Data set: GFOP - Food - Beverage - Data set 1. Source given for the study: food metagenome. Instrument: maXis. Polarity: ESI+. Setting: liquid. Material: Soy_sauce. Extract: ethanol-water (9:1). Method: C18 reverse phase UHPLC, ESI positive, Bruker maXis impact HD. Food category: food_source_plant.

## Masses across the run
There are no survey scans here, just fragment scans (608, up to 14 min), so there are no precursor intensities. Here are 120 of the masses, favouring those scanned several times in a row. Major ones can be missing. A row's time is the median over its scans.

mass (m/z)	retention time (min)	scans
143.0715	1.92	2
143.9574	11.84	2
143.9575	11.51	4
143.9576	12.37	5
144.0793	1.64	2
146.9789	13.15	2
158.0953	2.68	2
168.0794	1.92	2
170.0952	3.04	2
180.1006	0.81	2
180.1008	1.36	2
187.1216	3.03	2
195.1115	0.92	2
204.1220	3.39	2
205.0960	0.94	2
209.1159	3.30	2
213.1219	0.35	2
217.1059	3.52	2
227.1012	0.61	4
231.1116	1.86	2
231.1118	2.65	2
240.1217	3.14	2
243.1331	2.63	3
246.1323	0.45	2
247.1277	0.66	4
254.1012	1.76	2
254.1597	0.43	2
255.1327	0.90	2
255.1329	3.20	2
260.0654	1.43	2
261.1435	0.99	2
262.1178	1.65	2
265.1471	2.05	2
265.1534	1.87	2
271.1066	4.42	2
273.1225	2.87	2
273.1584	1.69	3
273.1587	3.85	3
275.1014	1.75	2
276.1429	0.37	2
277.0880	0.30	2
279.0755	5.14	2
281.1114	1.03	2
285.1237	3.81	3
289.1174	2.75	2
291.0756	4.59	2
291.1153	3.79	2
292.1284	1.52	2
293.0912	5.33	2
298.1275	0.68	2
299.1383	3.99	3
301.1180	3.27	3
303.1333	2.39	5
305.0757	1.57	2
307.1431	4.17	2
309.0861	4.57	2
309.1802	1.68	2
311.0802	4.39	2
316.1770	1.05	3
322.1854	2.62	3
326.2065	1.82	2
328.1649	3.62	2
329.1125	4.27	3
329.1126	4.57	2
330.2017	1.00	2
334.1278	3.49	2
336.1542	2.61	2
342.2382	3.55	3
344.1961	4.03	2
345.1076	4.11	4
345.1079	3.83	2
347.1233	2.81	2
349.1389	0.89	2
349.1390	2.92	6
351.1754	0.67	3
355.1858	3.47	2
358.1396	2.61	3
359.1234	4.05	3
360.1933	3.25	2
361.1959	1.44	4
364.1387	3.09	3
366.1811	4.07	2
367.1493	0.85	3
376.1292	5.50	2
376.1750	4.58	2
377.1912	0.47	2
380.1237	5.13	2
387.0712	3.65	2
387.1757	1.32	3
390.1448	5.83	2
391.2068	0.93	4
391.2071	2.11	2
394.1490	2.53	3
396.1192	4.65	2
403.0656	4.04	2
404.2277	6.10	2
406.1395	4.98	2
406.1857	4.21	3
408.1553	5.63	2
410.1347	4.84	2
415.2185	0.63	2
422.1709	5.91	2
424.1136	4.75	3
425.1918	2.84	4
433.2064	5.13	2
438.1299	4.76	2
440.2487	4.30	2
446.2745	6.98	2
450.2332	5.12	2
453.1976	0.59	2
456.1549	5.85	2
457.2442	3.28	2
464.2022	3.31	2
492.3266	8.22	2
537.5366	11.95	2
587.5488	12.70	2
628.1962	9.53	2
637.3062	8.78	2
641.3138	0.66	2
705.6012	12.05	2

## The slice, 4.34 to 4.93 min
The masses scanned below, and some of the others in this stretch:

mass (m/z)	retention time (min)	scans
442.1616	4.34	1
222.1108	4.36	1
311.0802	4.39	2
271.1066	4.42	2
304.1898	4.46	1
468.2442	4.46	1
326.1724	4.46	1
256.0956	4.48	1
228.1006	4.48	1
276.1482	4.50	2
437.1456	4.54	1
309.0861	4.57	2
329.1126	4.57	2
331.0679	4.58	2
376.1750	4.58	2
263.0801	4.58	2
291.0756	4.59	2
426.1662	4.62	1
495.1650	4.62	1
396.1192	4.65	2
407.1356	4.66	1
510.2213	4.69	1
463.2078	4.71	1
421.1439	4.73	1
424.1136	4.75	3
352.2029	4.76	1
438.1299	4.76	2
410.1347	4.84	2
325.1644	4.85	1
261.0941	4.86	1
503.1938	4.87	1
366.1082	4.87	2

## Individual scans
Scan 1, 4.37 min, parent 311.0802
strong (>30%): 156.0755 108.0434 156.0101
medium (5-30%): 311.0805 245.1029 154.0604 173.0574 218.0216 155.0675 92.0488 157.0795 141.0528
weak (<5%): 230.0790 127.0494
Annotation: Likely Sulfadimethoxine, COc1cc(NS(=O)(=O)c2ccc(N)cc2)nc(OC)n1 (C12H14N4O4S, [M+H]+).
Fragment ions:
311.0805 = C12H15N4O4S+ (precursor)
245.1029 = C12H13N4O2+ (loss of H2O2S)
218.0216 = C6H8N3O4S+ from *S(=O)(=O)Nc1cc(OC)nc(OC)n1
156.0755 = C6H10N3O2+ from *Nc1cc(OC)nc(OC)n1
156.0101 = C6H6NO2S+ from *S(=O)(=O)c1ccc(N)cc1
154.0604 = C6H8N3O2+ from *Nc1cc(OC)nc(OC)n1
141.0528 = C7H9O3+
108.0434 = C6H6NO+
92.0488 = C6H6N+ from *c1ccc(N)cc1
Chance of each structure for C12H14N4O4S [M+H]+:
Sulfadimethoxine, COc1cc(NS(=O)(=O)c2ccc(N)cc2)nc(OC)n1: 0.79
sulphamoprine, COc1cc(OC)nc(NS(=O)(=O)c2ccc(N)cc2)n1: 0.09
Sulfadoxine, COc1ncnc(NS(=O)(=O)c2ccc(N)cc2)c1OC: 0.05
none of these: 0.07

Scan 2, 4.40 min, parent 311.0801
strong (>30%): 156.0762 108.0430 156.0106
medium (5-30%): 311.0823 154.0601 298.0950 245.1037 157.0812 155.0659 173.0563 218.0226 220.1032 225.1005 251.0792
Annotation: Likely Sulfadimethoxine, COc1cc(NS(=O)(=O)c2ccc(N)cc2)nc(OC)n1 (C12H14N4O4S, [M+H]+). Likely class: Benzene and substituted derivatives.
Fragment ions:
218.0226 = C6H8N3O4S+ from *S(=O)(=O)Nc1cc(OC)nc(OC)n1
156.0762 = C6H10N3O2+ from *Nc1cc(OC)nc(OC)n1
156.0106 = C6H6NO2S+ from *S(=O)(=O)c1ccc(N)cc1
154.0601 = C6H8N3O2+ from *Nc1cc(OC)nc(OC)n1
108.0430 = C6H6NO+
Chance of each structure for C12H14N4O4S [M+H]+:
Sulfadimethoxine, COc1cc(NS(=O)(=O)c2ccc(N)cc2)nc(OC)n1: 0.75
sulphamoprine, COc1cc(OC)nc(NS(=O)(=O)c2ccc(N)cc2)n1: 0.09
Sulfadoxine, COc1ncnc(NS(=O)(=O)c2ccc(N)cc2)c1OC: 0.05
none of these: 0.11

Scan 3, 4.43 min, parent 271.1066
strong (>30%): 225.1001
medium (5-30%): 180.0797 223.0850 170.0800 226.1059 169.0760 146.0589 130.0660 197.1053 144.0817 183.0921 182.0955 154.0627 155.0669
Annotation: Likely formula C15H14N2O3 ([M+H]+, ion C15H15N2O3+).
Fragment ions:
225.1001 = C14H13N2O+ (loss of CH2O2)
223.0850 = C14H11N2O+ (loss of CH4O2)
197.1053 = C13H13N2+ (loss of C2H2O3)
182.0955 = C13H12N+ (loss of C2H3NO3)
180.0797 = C13H10N+ (loss of C2H5NO3)
154.0627 = C11H8N+
146.0589 = C9H8NO+
Chance of each structure for C15H14N2O3 [M+H]+:
Cuscutamine, O=C(O)C1Cc2c([nH]c3ccccc23)C2CCC(=O)N12: 0.33
O=C(O)C1c2[nH]c3ccccc3c2C2CCCN1C2=O: 0.06
none of these: 0.61

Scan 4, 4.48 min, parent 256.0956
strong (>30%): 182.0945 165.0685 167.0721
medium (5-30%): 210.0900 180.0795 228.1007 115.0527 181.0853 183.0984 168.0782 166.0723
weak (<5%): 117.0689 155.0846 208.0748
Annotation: [M+H]+ of C15H13NO3; best candidate, uncertain: O=Cc1ccc2n1C(Cc1ccccc1)C(=O)OC2.
Fragment ions:
228.1007 = C14H14NO2+ (loss of CO)
210.0900 = C14H12NO+ (loss of CH2O2)
182.0945 = C13H12N+ (loss of C2H2O3)
180.0795 = C13H10N+ (loss of C2H4O3)
167.0721 = C12H9N+•
165.0685 = C13H9+ (loss of C2H5NO3)
117.0689 = C9H9+
115.0527 = C9H7+
Chance of each structure for C15H13NO3 [M+H]+:
O=Cc1ccc2n1C(Cc1ccccc1)C(=O)OC2: 0.63
O=C(O)Cc1cc2c([nH]1)C(=O)c1ccccc1CC2: 0.04
none of these: 0.33

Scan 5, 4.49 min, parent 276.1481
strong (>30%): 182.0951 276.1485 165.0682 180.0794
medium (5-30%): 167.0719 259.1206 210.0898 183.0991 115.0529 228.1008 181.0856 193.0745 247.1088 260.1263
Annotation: Tentative composition C18H18N3+. This scan alone may not settle the call.
Fragment ions:
276.1485 = C18H18N3+ (precursor)
259.1206 = C18H15N2+ (loss of NH3)
193.0745 = C13H9N2+ (loss of C5H9N)
182.0951 = C13H12N+ (loss of C5H6N2)
180.0794 = C13H10N+ (loss of C5H8N2)
167.0719 = C12H9N+•
165.0682 = C13H9+
115.0529 = C9H7+

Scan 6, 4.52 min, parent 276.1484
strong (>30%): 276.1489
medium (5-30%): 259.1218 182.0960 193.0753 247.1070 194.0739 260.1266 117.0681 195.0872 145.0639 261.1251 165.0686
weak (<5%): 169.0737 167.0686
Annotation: Likely formula C18H17N3 ([M+H]+, ion C18H18N3+).
Fragment ions:
276.1489 = C18H18N3+ (precursor)
259.1218 = C18H15N2+ (loss of NH3)
247.1070 = C16H13N3+•
193.0753 = C13H9N2+ (loss of C5H9N)
182.0960 = C13H12N+ (loss of C5H6N2)
169.0737 = C11H9N2+
165.0686 = C13H9+
117.0681 = C9H9+

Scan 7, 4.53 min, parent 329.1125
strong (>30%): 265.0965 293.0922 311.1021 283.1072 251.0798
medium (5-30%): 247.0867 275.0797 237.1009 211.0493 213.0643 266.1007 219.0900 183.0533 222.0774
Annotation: Likely formula C17H16N2O5 ([M+H]+, ion C17H17N2O5+).
Fragment ions:
311.1021 = C17H15N2O4+ (loss of H2O)
283.1072 = C16H15N2O3+ (loss of CH2O2)
275.0797 = C17H11N2O2+ (loss of 3 H2O)
265.0965 = C16H13N2O2+ (loss of CH2O2 + H2O)
251.0798 = C15H11N2O2+ (loss of C2H6O3)
237.1009 = C15H13N2O+ (loss of C2H4O4)
222.0774 = C14H10N2O+•
219.0900 = C15H11N2+
213.0643 = C12H9N2O2+
211.0493 = C12H7N2O2+
183.0533 = C11H7N2O+
Chance of each structure for C17H16N2O5 [M+H]+:
O=C(O)c1cc2c([nH]c3ccccc32)c(C(=O)CCC(O)CO)n1 (in silico): 0.17
none of these: 0.83

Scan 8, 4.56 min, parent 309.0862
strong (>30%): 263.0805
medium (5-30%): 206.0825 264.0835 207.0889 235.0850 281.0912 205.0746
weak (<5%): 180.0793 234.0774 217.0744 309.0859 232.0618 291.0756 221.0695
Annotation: Composition C17H13N2O4+; not identified further.
Fragment ions:
309.0859 = C17H13N2O4+ (precursor)
281.0912 = C16H13N2O3+ (loss of CO)
263.0805 = C16H11N2O2+ (loss of CH2O2)
235.0850 = C15H11N2O+ (loss of C2H2O3)
207.0889 = C14H11N2+
206.0825 = C14H10N2+•
205.0746 = C14H9N2+
180.0793 = C13H10N+

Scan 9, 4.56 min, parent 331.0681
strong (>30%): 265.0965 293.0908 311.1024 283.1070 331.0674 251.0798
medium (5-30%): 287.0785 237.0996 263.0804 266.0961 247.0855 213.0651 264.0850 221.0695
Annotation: Tentative composition C17H12N2NaO4+. This ion alone may not settle the call. Some main peaks are unassigned, so the spectrum may be mixed.

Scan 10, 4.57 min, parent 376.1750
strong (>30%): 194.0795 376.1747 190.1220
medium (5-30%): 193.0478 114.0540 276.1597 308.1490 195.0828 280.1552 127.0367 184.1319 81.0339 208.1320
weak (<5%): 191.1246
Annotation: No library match. No formula scored well. Fragments with one fitting formula: 114.0540 C5H8NO2+, 81.0339 C5H5O+.

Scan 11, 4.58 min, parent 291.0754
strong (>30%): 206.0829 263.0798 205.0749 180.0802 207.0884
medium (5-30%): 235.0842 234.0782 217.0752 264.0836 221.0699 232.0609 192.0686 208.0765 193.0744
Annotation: Likely formula C17H10N2O3 ([M+H]+, ion C17H11N2O3+).
Fragment ions:
263.0798 = C16H11N2O2+ (loss of CO)
235.0842 = C15H11N2O+ (loss of C2O2)
234.0782 = C15H10N2O+•
232.0609 = C15H8N2O+•
221.0699 = C14H9N2O+ (loss of C3H2O2)
217.0752 = C15H9N2+ (loss of C2H2O3)
206.0829 = C14H10N2+•
205.0749 = C14H9N2+ (loss of C3H2O3)
193.0744 = C13H9N2+ (loss of C4H2O3)
Chance of each structure for C17H10N2O3 [M+H]+:
O=Cc1ccc(-c2nc3c4ccccc4ccn3c2C=O)o1: 0.04
O=c1oc2cc(O)ccc2cc1-c1cnc2ccccc2n1 (in silico): 0.03
O=Cc1ccc2nc(-c3ccco3)c(-c3ccco3)nc2c1 (in silico): 0.03
none of these: 0.90

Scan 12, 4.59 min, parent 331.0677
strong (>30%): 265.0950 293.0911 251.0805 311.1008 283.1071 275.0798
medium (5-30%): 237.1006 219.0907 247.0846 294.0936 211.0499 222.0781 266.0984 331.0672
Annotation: Tentative composition C17H12N2NaO4+. This ion alone may not settle the call. Some main peaks are unassigned, so the spectrum may be mixed.

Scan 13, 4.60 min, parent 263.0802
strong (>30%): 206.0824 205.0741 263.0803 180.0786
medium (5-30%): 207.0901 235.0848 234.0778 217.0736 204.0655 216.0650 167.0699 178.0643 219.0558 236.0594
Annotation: Composition C16H11N2O2+; not identified further.
Fragment ions:
263.0803 = C16H11N2O2+ (precursor)
235.0848 = C15H11N2O+ (loss of CO)
217.0736 = C15H9N2+ (loss of CH2O2)
207.0901 = C14H11N2+ (loss of C2O2)
206.0824 = C14H10N2+•
205.0741 = C14H9N2+ (loss of C2H2O2)
180.0786 = C13H10N+ (loss of C3HNO2)
178.0643 = C13H8N+ (loss of C3H3NO2)

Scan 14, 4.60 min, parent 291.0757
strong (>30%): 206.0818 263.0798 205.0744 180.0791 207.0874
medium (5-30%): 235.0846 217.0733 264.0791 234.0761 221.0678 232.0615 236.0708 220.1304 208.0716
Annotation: Likely formula C17H10N2O3 ([M+H]+, ion C17H11N2O3+).
Fragment ions:
263.0798 = C16H11N2O2+ (loss of CO)
235.0846 = C15H11N2O+ (loss of C2O2)
234.0761 = C15H10N2O+•
232.0615 = C15H8N2O+•
221.0678 = C14H9N2O+ (loss of C3H2O2)
217.0733 = C15H9N2+ (loss of C2H2O3)
206.0818 = C14H10N2+•
205.0744 = C14H9N2+ (loss of C3H2O3)
Chance of each structure for C17H10N2O3 [M+H]+:
O=Cc1ccc(-c2nc3c4ccccc4ccn3c2C=O)o1: 0.04
O=c1oc2cc(O)ccc2cc1-c1cnc2ccccc2n1 (in silico): 0.03
O=Cc1ccc2nc(-c3ccco3)c(-c3ccco3)nc2c1 (in silico): 0.03
none of these: 0.90

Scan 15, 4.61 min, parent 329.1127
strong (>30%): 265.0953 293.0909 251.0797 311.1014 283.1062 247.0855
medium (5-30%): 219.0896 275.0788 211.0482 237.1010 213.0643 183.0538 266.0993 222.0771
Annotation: Likely formula C17H16N2O5 ([M+H]+, ion C17H17N2O5+). Likely class: Harmala alkaloids.
Fragment ions:
311.1014 = C17H15N2O4+ (loss of H2O)
293.0909 = C17H13N2O3+ (loss of 2 H2O)
283.1062 = C16H15N2O3+ (loss of CH2O2)
275.0788 = C17H11N2O2+ (loss of 3 H2O)
265.0953 = C16H13N2O2+ (loss of CH2O2 + H2O)
251.0797 = C15H11N2O2+ (loss of C2H6O3)
247.0855 = C16H11N2O+
237.1010 = C15H13N2O+ (loss of C2H4O4)
222.0771 = C14H10N2O+•
219.0896 = C15H11N2+
213.0643 = C12H9N2O2+
211.0482 = C12H7N2O2+
183.0538 = C11H7N2O+
Chance of each structure for C17H16N2O5 [M+H]+:
O=C(O)c1cc2c([nH]c3ccccc32)c(C(=O)CCC(O)CO)n1 (in silico): 0.17
none of these: 0.83

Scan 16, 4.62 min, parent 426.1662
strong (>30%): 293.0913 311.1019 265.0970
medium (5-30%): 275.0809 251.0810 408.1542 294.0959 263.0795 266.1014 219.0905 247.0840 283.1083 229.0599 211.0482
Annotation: Tentative composition C22H24N3O6+.
Fragment ions:
408.1542 = C22H22N3O5+ (loss of H2O)
311.1019 = C17H15N2O4+
293.0913 = C17H13N2O3+
283.1083 = C21H15O+
275.0809 = C17H11N2O2+
263.0795 = C16H11N2O2+
251.0810 = C15H11N2O2+
247.0840 = C16H11N2O+
229.0599 = C12H9N2O3+
219.0905 = C15H11N2+
211.0482 = C12H7N2O2+

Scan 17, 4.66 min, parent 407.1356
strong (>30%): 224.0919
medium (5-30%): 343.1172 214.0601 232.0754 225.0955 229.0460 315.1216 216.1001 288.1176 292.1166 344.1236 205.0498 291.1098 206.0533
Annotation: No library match. Ranked ion formulas (unconfirmed): C18H23N4O5S+, score 0.11. Losses from the precursor: CH2O2 + H2O to 343.1172.

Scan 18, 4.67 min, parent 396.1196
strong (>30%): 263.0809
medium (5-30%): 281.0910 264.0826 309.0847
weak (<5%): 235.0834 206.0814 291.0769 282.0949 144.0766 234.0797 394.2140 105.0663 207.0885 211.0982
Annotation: Likely formula C20H17N3O6 ([M+H]+, ion C20H18N3O6+).
Fragment ions:
309.0847 = C17H13N2O4+ (loss of C3H5NO2)
281.0910 = C16H13N2O3+
263.0809 = C16H11N2O2+
235.0834 = C15H11N2O+
Chance of each structure for C20H17N3O6 [M+H]+:
O=C(NC(CO)C(=O)O)c1cc2c([nH]c3ccccc32)c(-c2ccc(CO)o2)n1 (in silico): 0.20
none of these: 0.80

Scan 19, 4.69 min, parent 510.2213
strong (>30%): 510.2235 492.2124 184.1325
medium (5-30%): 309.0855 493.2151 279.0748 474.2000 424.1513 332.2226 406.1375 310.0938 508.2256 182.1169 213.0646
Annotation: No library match. Ranked ion formulas (unconfirmed): C27H32N3O7+, score 0.27. Losses from the precursor: 2 H2O to 474.2000.

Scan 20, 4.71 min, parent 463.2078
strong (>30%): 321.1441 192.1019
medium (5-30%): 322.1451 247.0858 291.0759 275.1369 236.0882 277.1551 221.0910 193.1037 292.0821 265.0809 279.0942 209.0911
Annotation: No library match. No formula scored well.

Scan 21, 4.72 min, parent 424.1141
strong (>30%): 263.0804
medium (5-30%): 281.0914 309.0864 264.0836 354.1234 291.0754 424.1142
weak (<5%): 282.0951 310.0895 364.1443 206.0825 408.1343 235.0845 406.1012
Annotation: Likely formula C21H17N3O7 ([M+H]+, ion C21H18N3O7+).
Fragment ions:
424.1142 = C21H18N3O7+ (precursor)
291.0754 = C17H11N2O3+
281.0914 = C16H13N2O3+
263.0804 = C16H11N2O2+
Chance of each structure for C21H17N3O7 [M+H]+:
O=C(O)CC(NC(=O)c1cc2c([nH]c3ccccc32)c(-c2ccc(CO)o2)n1)C(=O)O (in silico): 0.17
none of these: 0.83

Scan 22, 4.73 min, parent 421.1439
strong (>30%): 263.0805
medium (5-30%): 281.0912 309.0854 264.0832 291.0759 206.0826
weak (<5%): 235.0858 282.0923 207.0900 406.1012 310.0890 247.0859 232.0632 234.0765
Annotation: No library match. Ranked ion formulas (unconfirmed): C20H25N2O6S+, score 0.09.

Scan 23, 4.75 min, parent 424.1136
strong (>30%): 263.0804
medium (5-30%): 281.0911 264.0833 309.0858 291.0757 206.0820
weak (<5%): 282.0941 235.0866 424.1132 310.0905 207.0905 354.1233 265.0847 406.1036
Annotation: Likely formula C21H17N3O7 ([M+H]+, ion C21H18N3O7+).
Fragment ions:
424.1132 = C21H18N3O7+ (precursor)
309.0858 = C17H13N2O4+
291.0757 = C17H11N2O3+
281.0911 = C16H13N2O3+
263.0804 = C16H11N2O2+
Chance of each structure for C21H17N3O7 [M+H]+:
O=C(O)CC(NC(=O)c1cc2c([nH]c3ccccc32)c(-c2ccc(CO)o2)n1)C(=O)O (in silico): 0.17
none of these: 0.83

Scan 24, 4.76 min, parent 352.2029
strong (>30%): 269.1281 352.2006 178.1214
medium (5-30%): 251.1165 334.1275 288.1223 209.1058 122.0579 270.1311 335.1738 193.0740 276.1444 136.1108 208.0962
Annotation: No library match. Ranked ion formulas (unconfirmed): C21H26N3O2+, score 0.46. Losses from the precursor: NH3 to 335.1738. Fragments with one fitting formula: 136.1108 C9H14N+.

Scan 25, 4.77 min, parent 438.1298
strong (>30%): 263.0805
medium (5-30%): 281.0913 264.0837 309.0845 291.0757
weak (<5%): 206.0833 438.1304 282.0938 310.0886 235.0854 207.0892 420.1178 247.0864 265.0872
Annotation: Likely formula C22H19N3O7 ([M+H]+, ion C22H20N3O7+).
Fragment ions:
438.1304 = C22H20N3O7+ (precursor)
309.0845 = C17H13N2O4+
291.0757 = C17H11N2O3+
281.0913 = C16H13N2O3+
263.0805 = C16H11N2O2+
Chance of each structure for C22H19N3O7 [M+H]+:
O=C(O)CCC(NC(=O)c1cc2c([nH]c3ccccc32)c(-c2ccc(CO)o2)n1)C(=O)O (in silico): 0.21
none of these: 0.79

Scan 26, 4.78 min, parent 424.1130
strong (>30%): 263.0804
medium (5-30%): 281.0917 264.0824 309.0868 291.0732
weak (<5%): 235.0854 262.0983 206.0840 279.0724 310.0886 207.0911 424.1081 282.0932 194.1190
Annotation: Likely formula C21H17N3O7 ([M+H]+, ion C21H18N3O7+).
Fragment ions:
424.1081 = C21H18N3O7+ (precursor)
309.0868 = C20H11N3O+•
291.0732 = C17H11N2O3+
263.0804 = C16H11N2O2+
Chance of each structure for C21H17N3O7 [M+H]+:
O=C(O)CC(NC(=O)c1cc2c([nH]c3ccccc32)c(-c2ccc(CO)o2)n1)C(=O)O (in silico): 0.17
none of these: 0.83

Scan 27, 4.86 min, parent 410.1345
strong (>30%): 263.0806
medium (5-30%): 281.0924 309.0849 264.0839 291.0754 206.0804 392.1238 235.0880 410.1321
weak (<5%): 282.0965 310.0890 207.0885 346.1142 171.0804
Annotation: Likely formula C21H19N3O6 ([M+H]+, ion C21H20N3O6+).
Fragment ions:
410.1321 = C21H20N3O6+ (precursor)
309.0849 = C17H13N2O4+
291.0754 = C17H11N2O3+
281.0924 = C19H11N3+•
263.0806 = C16H11N2O2+
206.0804 = C11H12NO3+
Chance of each structure for C21H19N3O6 [M+H]+:
CC(O)C(NC(=O)c1cc2c([nH]c3ccccc32)c(-c2ccc(CO)o2)n1)C(=O)O (in silico): 0.16
none of these: 0.84

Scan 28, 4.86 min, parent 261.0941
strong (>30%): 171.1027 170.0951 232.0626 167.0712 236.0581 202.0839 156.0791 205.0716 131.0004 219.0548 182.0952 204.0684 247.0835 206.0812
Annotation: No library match. No formula scored well.

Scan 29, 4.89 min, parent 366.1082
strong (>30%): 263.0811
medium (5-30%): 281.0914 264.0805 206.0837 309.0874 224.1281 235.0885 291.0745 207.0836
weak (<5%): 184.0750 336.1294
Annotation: Likely formula C19H15N3O5 ([M+H]+, ion C19H16N3O5+).
Fragment ions:
291.0745 = C17H11N2O3+ (loss of C2H5NO2)
281.0914 = C16H13N2O3+ (loss of C3H3NO2)
263.0811 = C16H11N2O2+
184.0750 = C12H10NO+
Chance of each structure for C19H15N3O5 [M+H]+:
O=C(O)CNC(=O)c1cc2c([nH]c3ccccc32)c(-c2ccc(CO)o2)n1 (in silico): 0.18
none of these: 0.82

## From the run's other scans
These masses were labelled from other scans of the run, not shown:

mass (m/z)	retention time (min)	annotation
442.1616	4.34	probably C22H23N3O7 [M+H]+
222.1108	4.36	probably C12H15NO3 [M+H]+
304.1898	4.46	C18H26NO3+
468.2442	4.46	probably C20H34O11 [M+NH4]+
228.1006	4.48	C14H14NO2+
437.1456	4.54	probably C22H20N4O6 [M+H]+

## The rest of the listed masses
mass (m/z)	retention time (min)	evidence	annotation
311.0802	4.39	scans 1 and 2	likely Sulfadimethoxine, C12H14N4O4S [M+H]+, often an added standard
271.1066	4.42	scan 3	probably C15H14N2O3 [M+H]+
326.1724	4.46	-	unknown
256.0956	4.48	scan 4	tentatively O=Cc1ccc2n1C(Cc1ccccc1)C(=O)OC2, C15H13NO3 [M+H]+
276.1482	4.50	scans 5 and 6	probably C18H17N3 [M+H]+
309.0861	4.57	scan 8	C17H13N2O4+
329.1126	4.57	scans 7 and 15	probably C17H16N2O5 [M+H]+
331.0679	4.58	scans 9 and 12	tentatively C17H12N2NaO4+ (the spectrum may be mixed)
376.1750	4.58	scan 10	unknown
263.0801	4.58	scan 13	C16H11N2O2+
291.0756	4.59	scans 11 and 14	probably C17H10N2O3 [M+H]+
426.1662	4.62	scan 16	tentatively C22H24N3O6+
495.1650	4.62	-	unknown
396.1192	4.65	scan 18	probably C20H17N3O6 [M+H]+
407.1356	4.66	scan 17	unknown
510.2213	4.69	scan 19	unknown
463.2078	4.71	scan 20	unknown
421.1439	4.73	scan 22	unknown
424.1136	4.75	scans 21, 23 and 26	probably C21H17N3O7 [M+H]+
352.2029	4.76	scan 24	unknown
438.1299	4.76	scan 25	probably C22H19N3O7 [M+H]+
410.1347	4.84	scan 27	probably C21H19N3O6 [M+H]+
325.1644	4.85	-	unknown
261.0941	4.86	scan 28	unknown
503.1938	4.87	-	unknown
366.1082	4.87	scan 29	probably C19H15N3O5 [M+H]+